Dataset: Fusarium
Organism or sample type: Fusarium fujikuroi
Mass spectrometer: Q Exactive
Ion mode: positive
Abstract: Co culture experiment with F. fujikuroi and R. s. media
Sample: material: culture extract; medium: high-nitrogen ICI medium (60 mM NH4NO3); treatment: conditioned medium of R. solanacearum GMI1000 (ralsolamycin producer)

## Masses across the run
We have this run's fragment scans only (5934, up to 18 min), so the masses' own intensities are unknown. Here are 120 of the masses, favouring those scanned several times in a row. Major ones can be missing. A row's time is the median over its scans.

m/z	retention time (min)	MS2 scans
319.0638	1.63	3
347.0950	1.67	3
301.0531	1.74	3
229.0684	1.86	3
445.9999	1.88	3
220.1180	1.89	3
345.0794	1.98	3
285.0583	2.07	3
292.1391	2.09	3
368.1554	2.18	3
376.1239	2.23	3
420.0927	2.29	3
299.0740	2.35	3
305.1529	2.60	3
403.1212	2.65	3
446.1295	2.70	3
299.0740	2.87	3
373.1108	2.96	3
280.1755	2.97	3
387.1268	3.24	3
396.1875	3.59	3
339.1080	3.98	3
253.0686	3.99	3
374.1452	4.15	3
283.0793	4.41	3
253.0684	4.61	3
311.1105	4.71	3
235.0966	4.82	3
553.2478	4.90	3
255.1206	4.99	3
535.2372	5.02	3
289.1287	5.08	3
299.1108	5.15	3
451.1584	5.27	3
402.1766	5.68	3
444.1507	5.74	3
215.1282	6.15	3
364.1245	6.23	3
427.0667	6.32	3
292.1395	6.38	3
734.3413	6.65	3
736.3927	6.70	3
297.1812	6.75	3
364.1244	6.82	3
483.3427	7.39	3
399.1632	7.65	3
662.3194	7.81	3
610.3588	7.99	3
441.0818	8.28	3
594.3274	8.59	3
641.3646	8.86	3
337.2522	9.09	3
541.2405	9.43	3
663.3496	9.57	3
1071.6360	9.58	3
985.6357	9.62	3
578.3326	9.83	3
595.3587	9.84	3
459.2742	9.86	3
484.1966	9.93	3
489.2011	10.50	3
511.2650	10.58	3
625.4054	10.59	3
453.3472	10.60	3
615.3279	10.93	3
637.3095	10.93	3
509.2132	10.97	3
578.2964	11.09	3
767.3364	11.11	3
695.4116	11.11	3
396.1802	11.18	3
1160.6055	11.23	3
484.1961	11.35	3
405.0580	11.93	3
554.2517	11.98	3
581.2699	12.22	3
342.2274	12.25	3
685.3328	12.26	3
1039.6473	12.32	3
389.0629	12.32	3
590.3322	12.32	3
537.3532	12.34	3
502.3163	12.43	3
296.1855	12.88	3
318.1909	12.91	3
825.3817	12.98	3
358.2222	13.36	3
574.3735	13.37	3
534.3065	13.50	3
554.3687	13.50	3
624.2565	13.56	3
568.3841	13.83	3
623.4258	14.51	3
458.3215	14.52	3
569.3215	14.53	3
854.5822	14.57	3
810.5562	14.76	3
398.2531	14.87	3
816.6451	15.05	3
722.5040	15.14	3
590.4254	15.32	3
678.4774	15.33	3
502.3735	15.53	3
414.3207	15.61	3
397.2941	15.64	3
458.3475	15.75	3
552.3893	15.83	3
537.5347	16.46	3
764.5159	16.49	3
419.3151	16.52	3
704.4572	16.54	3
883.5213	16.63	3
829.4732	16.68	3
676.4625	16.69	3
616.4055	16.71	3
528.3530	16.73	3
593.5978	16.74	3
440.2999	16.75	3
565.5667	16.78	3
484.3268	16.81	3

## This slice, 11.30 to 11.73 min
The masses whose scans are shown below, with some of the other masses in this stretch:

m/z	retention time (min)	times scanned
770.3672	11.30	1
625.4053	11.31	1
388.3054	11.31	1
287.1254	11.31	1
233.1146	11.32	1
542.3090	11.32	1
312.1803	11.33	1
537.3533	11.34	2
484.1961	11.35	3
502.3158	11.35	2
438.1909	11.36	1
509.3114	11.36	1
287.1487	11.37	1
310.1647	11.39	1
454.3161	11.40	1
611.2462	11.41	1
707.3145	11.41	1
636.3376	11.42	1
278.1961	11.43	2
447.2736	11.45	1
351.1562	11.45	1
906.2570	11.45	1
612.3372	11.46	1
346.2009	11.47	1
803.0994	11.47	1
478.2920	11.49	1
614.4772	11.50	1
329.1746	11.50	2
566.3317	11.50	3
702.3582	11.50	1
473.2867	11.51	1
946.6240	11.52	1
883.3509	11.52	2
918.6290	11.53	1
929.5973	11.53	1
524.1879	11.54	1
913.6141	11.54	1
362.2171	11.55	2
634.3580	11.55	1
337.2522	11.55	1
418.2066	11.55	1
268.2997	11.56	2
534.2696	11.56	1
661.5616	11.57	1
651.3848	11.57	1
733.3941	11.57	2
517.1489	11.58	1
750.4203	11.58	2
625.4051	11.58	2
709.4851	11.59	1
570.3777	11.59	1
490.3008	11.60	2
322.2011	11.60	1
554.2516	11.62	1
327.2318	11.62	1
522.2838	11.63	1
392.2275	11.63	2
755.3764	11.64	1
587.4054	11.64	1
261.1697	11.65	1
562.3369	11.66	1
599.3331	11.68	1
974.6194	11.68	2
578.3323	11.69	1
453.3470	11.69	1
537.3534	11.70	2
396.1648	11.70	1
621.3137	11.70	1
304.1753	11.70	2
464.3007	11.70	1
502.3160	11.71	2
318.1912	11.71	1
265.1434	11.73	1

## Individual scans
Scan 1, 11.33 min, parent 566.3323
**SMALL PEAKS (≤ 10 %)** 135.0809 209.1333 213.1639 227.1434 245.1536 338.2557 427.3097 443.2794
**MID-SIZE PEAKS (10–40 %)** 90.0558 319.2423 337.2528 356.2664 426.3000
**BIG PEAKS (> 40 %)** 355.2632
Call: Tentatively CC(CCC(=O)NCC(=O)O)C1CCC2C3C(O)CC4CC(OC(=O)CCC(=O)O)CCC4(C)C3CC(O)C12C or a related isomer (C30H47NO9, [M+H]+).
Peak formulas, by exact mass: 90.0558 C3H8NO2+ | 135.0809 C9H11O+ | 209.1333 C16H17+ | 213.1639 C16H21+ | 227.1434 C16H19O+ | 245.1536 C16H21O2+ | 337.2528 C24H33O+ | 355.2632 C24H35O2+ | 426.3000 C27H40NO3+ (loss of C3H8O6) | 443.2794 C27H39O5+ (loss of C3H9NO4)
Chance of each structure for C30H47NO9 [M+H]+: CC(CCC(=O)NCC(=O)O)C1CCC2C3C(O)CC4CC(OC(=O)CCC(=O)O)CCC4(C)C3CC(O)C12C 0.35 | not listed 0.65

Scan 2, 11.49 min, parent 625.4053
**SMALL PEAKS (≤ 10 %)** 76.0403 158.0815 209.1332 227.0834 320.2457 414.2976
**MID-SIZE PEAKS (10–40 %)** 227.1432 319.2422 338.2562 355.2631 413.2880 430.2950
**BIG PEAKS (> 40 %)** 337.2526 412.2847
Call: Likely formula C33H53NO9 ([M+NH4]+, ion C33H57N2O9+).
Peak formulas, by exact mass: 76.0403 C2H6NO2+ | 158.0815 C7H12NO3+ | 209.1332 C16H17+ | 227.1432 C16H19O+ | 319.2422 C24H31+ | 337.2526 C24H33O+ | 355.2631 C24H35O2+ | 412.2847 C23H40O6+• | 430.2950 C26H40NO4+ (loss of C7H17NO5)
Chance of each structure for C33H53NO9 [M+NH4]+: CC(CCC(=O)NCC(=O)O)C1CCC2C3C(O)CC4CC(OC(=O)CCCCCC(=O)O)CCC4(C)C3CC(O)C12C (in silico) 0.21 | not listed 0.79

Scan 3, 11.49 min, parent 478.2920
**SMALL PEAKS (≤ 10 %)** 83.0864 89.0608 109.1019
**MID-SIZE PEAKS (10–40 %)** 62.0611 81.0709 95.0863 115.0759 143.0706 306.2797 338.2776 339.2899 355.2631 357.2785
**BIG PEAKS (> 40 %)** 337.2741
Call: [M+H]+ of LPE 18:2, C23H44NO7P (rule-based lipid annotation).
Peak formulas, by exact mass: 62.0611 C2H8NO+ | 81.0709 C6H9+ | 83.0864 C6H11+ | 89.0608 C4H9O2+ | 95.0863 C7H11+ | 109.1019 C8H13+ | 115.0759 C6H11O2+ | 306.2797 C20H36NO+ (loss of C3H9O6P) | 337.2741 C21H37O3+ (loss of C2H8NO4P) | 339.2899 C21H39O3+ (loss of C2H6NO4P) | 355.2631 C17H40O5P+ (loss of C6H5NO2)

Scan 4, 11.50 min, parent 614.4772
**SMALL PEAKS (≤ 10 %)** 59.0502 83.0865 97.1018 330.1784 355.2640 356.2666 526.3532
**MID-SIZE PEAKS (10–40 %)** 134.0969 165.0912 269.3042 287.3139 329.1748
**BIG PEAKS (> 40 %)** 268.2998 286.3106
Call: Candidate ion formulas, none certain: C38H64NO5+ 0.85. The first would be C38H60O5 as [M+NH4]+. If C38H64NO5+: assigned product ions: 355.2640 C24H35O2+, 329.1748 C20H25O4+, 286.3106 C18H40NO+, 268.2998 C18H38N+, 165.0912 C10H13O2+, 97.1018 C7H13+, 83.0865 C6H11+.

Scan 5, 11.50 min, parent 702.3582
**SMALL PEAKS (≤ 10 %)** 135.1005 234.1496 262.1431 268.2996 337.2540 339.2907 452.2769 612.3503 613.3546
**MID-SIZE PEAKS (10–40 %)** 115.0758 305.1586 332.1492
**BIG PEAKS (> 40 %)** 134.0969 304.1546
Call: By mass alone: 134.0969 C9H12N+, 115.0758 C6H11O2+. Candidate ion formulas, none certain: C36H52N3O11+ 0.10.

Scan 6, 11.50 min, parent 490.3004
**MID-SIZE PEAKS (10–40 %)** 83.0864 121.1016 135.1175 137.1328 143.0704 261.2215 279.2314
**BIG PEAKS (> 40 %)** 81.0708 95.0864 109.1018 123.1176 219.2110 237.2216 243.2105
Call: Tentative composition C24H44NO9+.
Peak formulas, by exact mass: 81.0708 C6H9+ | 83.0864 C6H11+ | 95.0864 C7H11+ | 109.1018 C8H13+ | 121.1016 C9H13+ | 123.1176 C9H15+ | 135.1175 C10H15+ | 137.1328 C10H17+ | 219.2110 C16H27+ | 237.2216 C16H29O+ | 243.2105 C18H27+ | 261.2215 C18H29O+

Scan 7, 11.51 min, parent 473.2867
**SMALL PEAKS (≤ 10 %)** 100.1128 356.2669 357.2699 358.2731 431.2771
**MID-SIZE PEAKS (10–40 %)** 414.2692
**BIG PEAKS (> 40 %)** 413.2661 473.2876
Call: Likely formula C26H42O6 ([M+Na]+, ion C26H42NaO6+). Class: Steroids and steroid derivatives.
Peak formulas, by exact mass: 413.2661 C24H38NaO4+ (loss of C2H4O2) | 431.2771 C24H40NaO5+ (loss of C2H2O) | 473.2876 C26H42NaO6+ precursor

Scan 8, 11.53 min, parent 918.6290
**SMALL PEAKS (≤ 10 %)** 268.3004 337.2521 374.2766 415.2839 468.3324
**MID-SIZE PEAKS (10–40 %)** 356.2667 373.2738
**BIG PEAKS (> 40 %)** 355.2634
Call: Tentative composition C52H88NO12+. This ion alone may not settle the call.
Peak formulas, by exact mass: 355.2634 C24H35O2+ | 373.2738 C24H37O3+ | 415.2839 C26H39O4+

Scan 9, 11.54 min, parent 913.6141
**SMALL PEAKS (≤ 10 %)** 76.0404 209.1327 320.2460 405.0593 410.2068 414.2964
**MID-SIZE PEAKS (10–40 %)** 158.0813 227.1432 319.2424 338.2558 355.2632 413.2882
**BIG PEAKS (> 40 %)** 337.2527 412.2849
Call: The ion is C52H85N2O11+.
Peak formulas, by exact mass: 76.0404 C2H6NO2+ | 158.0813 C7H12NO3+ | 209.1327 C16H17+ | 227.1432 C16H19O+ | 319.2424 C24H31+ | 337.2527 C24H33O+ | 355.2632 C24H35O2+ | 405.0593 C17H13N2O10+ | 412.2849 C26H38NO3+

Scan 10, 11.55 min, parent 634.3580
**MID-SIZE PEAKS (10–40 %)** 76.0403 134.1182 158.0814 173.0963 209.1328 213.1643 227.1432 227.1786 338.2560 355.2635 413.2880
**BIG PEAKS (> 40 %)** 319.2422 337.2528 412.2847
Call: By mass alone: 134.1182 C6H16NO2+.

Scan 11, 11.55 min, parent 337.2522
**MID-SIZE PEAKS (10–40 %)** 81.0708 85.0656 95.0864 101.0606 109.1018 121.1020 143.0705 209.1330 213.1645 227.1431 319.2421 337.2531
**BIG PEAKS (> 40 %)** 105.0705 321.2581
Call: Tentative composition C24H33O+.
Peak formulas, by exact mass: 81.0708 C6H9+ | 85.0656 C5H9O+ | 95.0864 C7H11+ | 105.0705 C8H9+ | 109.1018 C8H13+ | 121.1020 C9H13+ | 209.1330 C16H17+ (loss of C8H16O) | 213.1645 C16H21+ (loss of C8H12O) | 227.1431 C16H19O+ (loss of C8H14) | 319.2421 C24H31+ (loss of H2O) | 337.2531 C24H33O+ precursor

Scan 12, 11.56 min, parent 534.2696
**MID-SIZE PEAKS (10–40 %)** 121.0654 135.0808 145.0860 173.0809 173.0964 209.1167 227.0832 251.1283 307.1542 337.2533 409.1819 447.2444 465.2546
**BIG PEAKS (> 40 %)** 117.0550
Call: By mass alone: 135.0808 C9H11O+, 121.0654 C8H9O+, 117.0550 C5H9O3+.

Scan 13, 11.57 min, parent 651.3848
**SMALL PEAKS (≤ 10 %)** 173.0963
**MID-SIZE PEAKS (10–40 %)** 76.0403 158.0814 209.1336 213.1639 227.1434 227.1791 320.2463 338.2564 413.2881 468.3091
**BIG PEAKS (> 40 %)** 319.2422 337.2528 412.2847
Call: Tentative composition C34H55N2O10+.
Peak formulas, by exact mass: 76.0403 C2H6NO2+ | 158.0814 C7H12NO3+ | 173.0963 C12H13O+ | 209.1336 C16H17+ | 213.1639 C16H21+ | 227.1434 C16H19O+ | 319.2422 C24H31+ | 337.2528 C24H33O+ | 412.2847 C26H38NO3+ | 468.3091 C26H44O7+•

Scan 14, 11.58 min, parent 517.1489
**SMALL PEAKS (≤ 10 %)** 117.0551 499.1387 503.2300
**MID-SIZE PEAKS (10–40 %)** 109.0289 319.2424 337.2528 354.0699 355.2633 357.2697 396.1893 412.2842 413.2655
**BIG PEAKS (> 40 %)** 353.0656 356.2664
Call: The ion is C29H25O9+. This scan alone may not settle the call. Much of the strong signal is not assigned to this ion.

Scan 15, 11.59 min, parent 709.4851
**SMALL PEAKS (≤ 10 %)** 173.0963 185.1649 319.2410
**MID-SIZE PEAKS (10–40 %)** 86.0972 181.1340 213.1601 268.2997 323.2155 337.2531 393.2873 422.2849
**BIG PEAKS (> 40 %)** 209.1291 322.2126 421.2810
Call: By mass alone: 86.0972 C5H12N+. Commonly read as 86.0972 (leucine or isoleucine immonium), though other structures fit.

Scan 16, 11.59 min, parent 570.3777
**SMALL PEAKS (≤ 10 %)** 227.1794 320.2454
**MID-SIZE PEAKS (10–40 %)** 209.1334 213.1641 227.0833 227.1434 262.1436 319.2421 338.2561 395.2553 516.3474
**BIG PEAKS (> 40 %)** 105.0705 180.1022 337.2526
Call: Tentatively COC(=O)C(Cc1ccccc1)NC(=O)CCC(C)C1CCC2C3C(O)CC4CC(O)CCC4(C)C3CC(O)C12C or a related isomer (C34H51NO6, [M+H]+).
Peak formulas, by exact mass: 105.0705 C8H9+ | 180.1022 C10H14NO2+ | 209.1334 C16H17+ | 213.1641 C16H21+ | 227.1434 C16H19O+ | 227.1794 C17H23+ | 262.1436 C15H20NO3+ | 319.2421 C24H31+ | 337.2526 C24H33O+ | 516.3474 C34H46NO3+ (loss of 3 H2O)
Chance of each structure for C34H51NO6 [M+H]+: COC(=O)C(Cc1ccccc1)NC(=O)CCC(C)C1CCC2C3C(O)CC4CC(O)CCC4(C)C3CC(O)C12C 0.14 | CC(CCC(=O)NCC(=O)OCCc1ccccc1)C1CCC2C3C(O)CC4CC(O)CCC4(C)C3CC(O)C12C (in silico) 0.07 | not listed 0.79

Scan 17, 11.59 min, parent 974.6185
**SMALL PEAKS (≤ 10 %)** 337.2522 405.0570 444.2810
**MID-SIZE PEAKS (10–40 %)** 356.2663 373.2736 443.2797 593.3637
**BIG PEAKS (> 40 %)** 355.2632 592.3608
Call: Tentative composition C54H88NO14+. This ion alone may not settle the call.
Peak formulas, by exact mass: 355.2632 C24H35O2+ | 373.2736 C24H37O3+ | 443.2797 C27H39O5+ | 592.3608 C33H52O9+•

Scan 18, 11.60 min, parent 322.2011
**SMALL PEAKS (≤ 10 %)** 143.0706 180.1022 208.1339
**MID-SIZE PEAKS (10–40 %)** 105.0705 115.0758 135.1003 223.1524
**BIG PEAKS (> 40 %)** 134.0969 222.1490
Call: Likely formula C18H27NO4 ([M+H]+, ion C18H28NO4+).
Peak formulas, by exact mass: 105.0705 C8H9+ | 115.0758 C6H11O2+ | 134.0969 C9H12N+ (loss of C9H16O4) | 180.1022 C10H14NO2+ (loss of C8H14O2) | 222.1490 C13H20NO2+ (loss of C5H8O2)

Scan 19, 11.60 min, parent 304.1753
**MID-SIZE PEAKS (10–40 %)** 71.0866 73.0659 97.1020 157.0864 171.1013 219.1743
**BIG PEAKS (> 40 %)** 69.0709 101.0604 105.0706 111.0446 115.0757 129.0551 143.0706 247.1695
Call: Likely formula C14H22O6 ([M+NH4]+, ion C14H26NO6+).
Peak formulas, by exact mass: 69.0709 C5H9+ | 71.0866 C5H11+ | 73.0659 C4H9O+ | 97.1020 C7H13+ | 101.0604 C5H9O2+ | 105.0706 C8H9+ | 111.0446 C6H7O2+ (loss of C8H19NO4) | 115.0757 C6H11O2+ (loss of C8H15NO4) | 129.0551 C6H9O3+ (loss of C8H17NO3) | 157.0864 C8H13O3+ (loss of C6H13NO3) | 171.1013 C9H15O3+ (loss of C5H11NO3)

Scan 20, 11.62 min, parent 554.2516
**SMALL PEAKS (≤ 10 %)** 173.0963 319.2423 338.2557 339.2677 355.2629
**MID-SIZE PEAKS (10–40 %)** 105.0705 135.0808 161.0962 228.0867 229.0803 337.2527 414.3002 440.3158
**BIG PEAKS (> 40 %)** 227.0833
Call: Tentative composition C28H41ClNO8+.
Peak formulas, by exact mass: 105.0705 C8H9+ | 135.0808 C9H11O+ | 161.0962 C11H13O+ | 173.0963 C12H13O+ | 227.0833 C12H16ClO2+ | 319.2423 C24H31+ | 355.2629 C24H35O2+ (loss of C4H6ClNO6) | 414.3002 C26H40NO3+ (loss of C2HClO5)

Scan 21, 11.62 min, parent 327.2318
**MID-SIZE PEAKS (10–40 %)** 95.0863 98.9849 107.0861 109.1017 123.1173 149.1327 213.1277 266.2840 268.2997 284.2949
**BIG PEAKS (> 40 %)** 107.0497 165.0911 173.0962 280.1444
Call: Likely formula C22H30O2 ([M+H]+, ion C22H31O2+).
Peak formulas, by exact mass: 95.0863 C7H11+ | 107.0497 C7H7O+ | 107.0861 C8H11+ | 109.1017 C8H13+ | 123.1173 C9H15+ | 149.1327 C11H17+ (loss of C11H14O2) | 165.0911 C10H13O2+ (loss of C12H18) | 173.0962 C12H13O+ (loss of C10H18O) | 213.1277 C15H17O+ (loss of C7H14O)

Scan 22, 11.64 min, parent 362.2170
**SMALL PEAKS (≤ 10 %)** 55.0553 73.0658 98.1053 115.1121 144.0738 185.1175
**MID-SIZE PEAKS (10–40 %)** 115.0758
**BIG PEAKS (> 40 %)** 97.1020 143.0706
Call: Likely formula C17H28O7 ([M+NH4]+, ion C17H32NO7+).
Peak formulas, by exact mass: 55.0553 C4H7+ | 73.0658 C4H9O+ | 97.1020 C7H13+ | 115.0758 C6H11O2+ | 115.1121 C7H15O+ | 185.1175 C10H17O3+ (loss of C7H15NO4)

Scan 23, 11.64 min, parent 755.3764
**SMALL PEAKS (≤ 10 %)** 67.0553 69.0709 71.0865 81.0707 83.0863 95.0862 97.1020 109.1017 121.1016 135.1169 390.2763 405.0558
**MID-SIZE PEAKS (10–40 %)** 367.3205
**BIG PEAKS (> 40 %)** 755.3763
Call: Tentatively CC(C)(c1ccc(OCC(O)CO)cc1)c1ccc(OCC(O)CCCC(O)COc2ccc(C(C)(C)c3ccc(OCC(O)CO)cc3)cc2)cc1 or a related isomer (C43H56O10, [M+Na]+). Class: Benzene and substituted derivatives. This ion alone may not settle the call.
Peak formulas, by exact mass: 67.0553 C5H7+ | 69.0709 C5H9+ | 71.0865 C5H11+ | 81.0707 C6H9+ | 83.0863 C6H11+ | 95.0862 C7H11+ | 97.1020 C7H13+ | 109.1017 C8H13+ | 121.1016 C9H13+ | 135.1169 C10H15+ | 755.3763 C43H56NaO10+ precursor

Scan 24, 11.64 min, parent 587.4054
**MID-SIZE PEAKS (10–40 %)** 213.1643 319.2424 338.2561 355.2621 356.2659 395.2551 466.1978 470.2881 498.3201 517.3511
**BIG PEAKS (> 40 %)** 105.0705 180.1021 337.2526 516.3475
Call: Comes out with scan 16, and the two masses fit one molecule, C34H51NO6, as [M+H]+ there and [M+NH4]+ here. The ion is then C34H55N2O6+.
Peak formulas, by exact mass: 105.0705 C8H9+ | 180.1021 C10H14NO2+ | 213.1643 C16H21+ | 319.2424 C24H31+ | 337.2526 C24H33O+ | 395.2551 C21H35N2O5+ (loss of C13H20O) | 516.3475 C34H46NO3+
Chance of each structure for C34H51NO6 [M+NH4]+: COC(=O)C(Cc1ccccc1)NC(=O)CCC(C)C1CCC2C3C(O)CC4CC(O)CCC4(C)C3CC(O)C12C 0.06 | CC(CCC(=O)NCC(=O)OCCc1ccccc1)C1CCC2C3C(O)CC4CC(O)CCC4(C)C3CC(O)C12C (in silico) 0.05 | not listed 0.89

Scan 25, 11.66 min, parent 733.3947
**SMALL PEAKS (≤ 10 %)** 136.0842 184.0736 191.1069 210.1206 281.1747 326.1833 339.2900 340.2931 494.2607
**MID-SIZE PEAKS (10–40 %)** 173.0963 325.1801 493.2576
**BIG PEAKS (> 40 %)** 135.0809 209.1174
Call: Elutes with scan 23, and the two masses fit one molecule, C43H56O10, as [M+Na]+ there and [M+H]+ here. Tentatively CC(C)(c1ccc(OCC(O)CO)cc1)c1ccc(OCC(O)CCCC(O)COc2ccc(C(C)(C)c3ccc(OCC(O)CO)cc3)cc2)cc1 or a related isomer (C43H56O10, [M+H]+). Class: Benzene and substituted derivatives.
Peak formulas, by exact mass: 135.0809 C9H11O+ | 173.0963 C12H13O+ | 191.1069 C12H15O2+ | 209.1174 C12H17O3+ | 325.1801 C21H25O3+ | 339.2900 C21H39O3+

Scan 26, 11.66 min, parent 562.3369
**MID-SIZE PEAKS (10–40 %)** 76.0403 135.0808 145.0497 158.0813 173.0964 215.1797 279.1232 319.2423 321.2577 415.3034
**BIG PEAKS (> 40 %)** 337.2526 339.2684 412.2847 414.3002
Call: Tentative composition C31H48NO8+.
Peak formulas, by exact mass: 76.0403 C2H6NO2+ | 135.0808 C9H11O+ | 145.0497 C6H9O4+ | 158.0813 C7H12NO3+ | 173.0964 C12H13O+ | 215.1797 C16H23+ | 279.1232 C15H19O5+ | 319.2423 C24H31+ | 321.2577 C24H33+ | 337.2526 C24H33O+ | 339.2684 C24H35O+ | 412.2847 C26H38NO3+ (loss of C5H10O5) | 414.3002 C26H40NO3+ (loss of C5H8O5)

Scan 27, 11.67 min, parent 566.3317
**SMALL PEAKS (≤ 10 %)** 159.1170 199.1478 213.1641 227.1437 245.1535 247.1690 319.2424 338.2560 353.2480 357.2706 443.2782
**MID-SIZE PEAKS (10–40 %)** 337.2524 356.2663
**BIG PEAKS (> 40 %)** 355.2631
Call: The ion is C30H48NO9+.
Peak formulas, by exact mass: 159.1170 C12H15+ | 213.1641 C16H21+ | 227.1437 C16H19O+ | 245.1535 C16H21O2+ | 337.2524 C24H33O+ | 355.2631 C24H35O2+

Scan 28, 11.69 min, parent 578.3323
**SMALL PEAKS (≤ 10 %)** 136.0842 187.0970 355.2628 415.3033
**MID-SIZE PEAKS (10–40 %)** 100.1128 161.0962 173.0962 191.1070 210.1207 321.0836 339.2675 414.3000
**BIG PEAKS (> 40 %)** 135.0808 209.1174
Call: By mass alone: 135.0808 C9H11O+, 100.1128 C6H14N+.

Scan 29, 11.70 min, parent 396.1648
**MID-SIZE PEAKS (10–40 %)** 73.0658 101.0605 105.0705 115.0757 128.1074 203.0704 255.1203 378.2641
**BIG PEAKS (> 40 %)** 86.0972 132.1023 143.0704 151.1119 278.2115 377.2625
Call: Tentative composition C19H26NO8+.
Peak formulas, by exact mass: 73.0658 C4H9O+ | 86.0972 C5H12N+ | 101.0605 C5H9O2+ | 105.0705 C8H9+ | 115.0757 C6H11O2+ | 128.1074 C7H14NO+ | 132.1023 C6H14NO2+ | 151.1119 C10H15O+ | 203.0704 C12H11O3+ (loss of C7H15NO5)
Chance of each structure for C19H22O8 [M+NH4]+: Hypothemycin, COc1cc(O)c2c(c1)C1OC1CC(O)C(O)C(=O)C=CCC(C)OC2=O 0.10 | not listed 0.90

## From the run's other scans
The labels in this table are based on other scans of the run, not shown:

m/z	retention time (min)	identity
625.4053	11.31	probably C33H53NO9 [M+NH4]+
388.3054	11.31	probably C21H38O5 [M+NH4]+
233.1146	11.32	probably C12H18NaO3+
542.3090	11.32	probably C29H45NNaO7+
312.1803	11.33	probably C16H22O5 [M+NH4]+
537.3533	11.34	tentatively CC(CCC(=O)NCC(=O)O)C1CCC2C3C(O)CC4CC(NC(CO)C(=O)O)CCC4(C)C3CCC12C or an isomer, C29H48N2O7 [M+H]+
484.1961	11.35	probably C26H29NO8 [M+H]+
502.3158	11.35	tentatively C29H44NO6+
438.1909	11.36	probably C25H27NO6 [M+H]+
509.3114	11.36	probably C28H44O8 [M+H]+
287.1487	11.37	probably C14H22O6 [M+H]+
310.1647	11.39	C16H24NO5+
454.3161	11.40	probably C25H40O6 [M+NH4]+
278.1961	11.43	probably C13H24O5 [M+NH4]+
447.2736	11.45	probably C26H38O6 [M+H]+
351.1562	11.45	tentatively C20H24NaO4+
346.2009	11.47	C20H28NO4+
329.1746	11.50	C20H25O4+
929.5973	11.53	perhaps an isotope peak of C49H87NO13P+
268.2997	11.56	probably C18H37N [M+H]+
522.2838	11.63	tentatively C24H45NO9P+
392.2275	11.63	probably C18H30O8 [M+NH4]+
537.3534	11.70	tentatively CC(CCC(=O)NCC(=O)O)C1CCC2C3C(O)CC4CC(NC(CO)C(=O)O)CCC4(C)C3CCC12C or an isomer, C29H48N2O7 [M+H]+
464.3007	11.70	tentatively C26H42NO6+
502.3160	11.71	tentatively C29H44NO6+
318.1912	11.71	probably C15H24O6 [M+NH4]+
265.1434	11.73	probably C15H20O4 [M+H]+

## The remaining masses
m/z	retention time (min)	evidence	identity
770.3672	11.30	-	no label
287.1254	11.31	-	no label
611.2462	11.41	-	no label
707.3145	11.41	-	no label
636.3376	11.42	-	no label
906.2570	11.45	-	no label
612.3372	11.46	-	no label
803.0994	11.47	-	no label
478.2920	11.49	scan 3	LPE 18:2, C23H44NO7P [M+H]+
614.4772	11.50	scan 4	no label
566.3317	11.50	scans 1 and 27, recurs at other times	tentatively CC(CCC(=O)NCC(=O)O)C1CCC2C3C(O)CC4CC(OC(=O)CCC(=O)O)CCC4(C)C3CC(O)C12C or an isomer, C30H47NO9 [M+H]+ (perhaps background, or a peak's tail)
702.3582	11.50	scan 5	no label
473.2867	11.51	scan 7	probably C26H42O6 [M+Na]+
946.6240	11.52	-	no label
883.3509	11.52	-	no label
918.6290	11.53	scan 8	tentatively C52H88NO12+
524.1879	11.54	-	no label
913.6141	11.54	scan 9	C52H85N2O11+
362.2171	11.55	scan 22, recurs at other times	probably C17H28O7 [M+NH4]+ (perhaps background, or a peak's tail)
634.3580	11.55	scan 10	no label
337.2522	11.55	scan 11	tentatively C24H33O+
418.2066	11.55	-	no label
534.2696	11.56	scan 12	no label
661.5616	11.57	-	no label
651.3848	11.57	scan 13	tentatively C34H55N2O10+
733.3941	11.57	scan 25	tentatively CC(C)(c1ccc(OCC(O)CO)cc1)c1ccc(OCC(O)CCCC(O)COc2ccc(C(C)(C)c3ccc(OCC(O)CO)cc3)cc2)cc1 or an isomer, C43H56O10 [M+H]+
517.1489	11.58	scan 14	probably C29H25O9+ (the spectrum may be mixed)
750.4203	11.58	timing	probably [M+NH4]+ of the molecule that gives 733.3941 (C43H56O10)
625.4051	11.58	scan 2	probably C33H53NO9 [M+NH4]+
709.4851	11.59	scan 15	no label
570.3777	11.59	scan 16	tentatively COC(=O)C(Cc1ccccc1)NC(=O)CCC(C)C1CCC2C3C(O)CC4CC(O)CCC4(C)C3CC(O)C12C or an isomer, C34H51NO6 [M+H]+
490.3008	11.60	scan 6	tentatively C24H44NO9+
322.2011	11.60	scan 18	probably C18H27NO4 [M+H]+
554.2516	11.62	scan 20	tentatively C28H41ClNO8+
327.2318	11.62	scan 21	probably C22H30O2 [M+H]+
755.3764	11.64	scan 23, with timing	probably [M+Na]+ of the molecule that gives 733.3941 (C43H56O10)
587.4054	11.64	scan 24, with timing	probably [M+NH4]+ of the molecule that gives 570.3777 (C34H51NO6)
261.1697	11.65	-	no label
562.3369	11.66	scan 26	tentatively C31H48NO8+
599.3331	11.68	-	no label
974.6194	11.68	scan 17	tentatively C54H88NO14+
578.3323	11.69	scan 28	no label
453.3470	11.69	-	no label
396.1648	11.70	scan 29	tentatively C19H26NO8+
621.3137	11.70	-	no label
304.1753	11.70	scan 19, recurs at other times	probably C14H22O6 [M+NH4]+ (perhaps background, or a peak's tail)

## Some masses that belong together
- At 11.57 min, 3 masses probably come from one molecule, tentatively CC(C)(c1ccc(OCC(O)CO)cc1)c1ccc(OCC(O)CCCC(O)COc2ccc(C(C)(C)c3ccc(OCC(O)CO)cc3)cc2)cc1 or an isomer (C43H56O10): 733.3941 [M+H]+, 755.3764 [M+Na]+ and 750.4203 [M+NH4]+.
- At 11.59 min, 2 masses probably come from one molecule, tentatively COC(=O)C(Cc1ccccc1)NC(=O)CCC(C)C1CCC2C3C(O)CC4CC(O)CCC4(C)C3CC(O)C12C or an isomer (C34H51NO6): 570.3777 [M+H]+ and 587.4054 [M+NH4]+.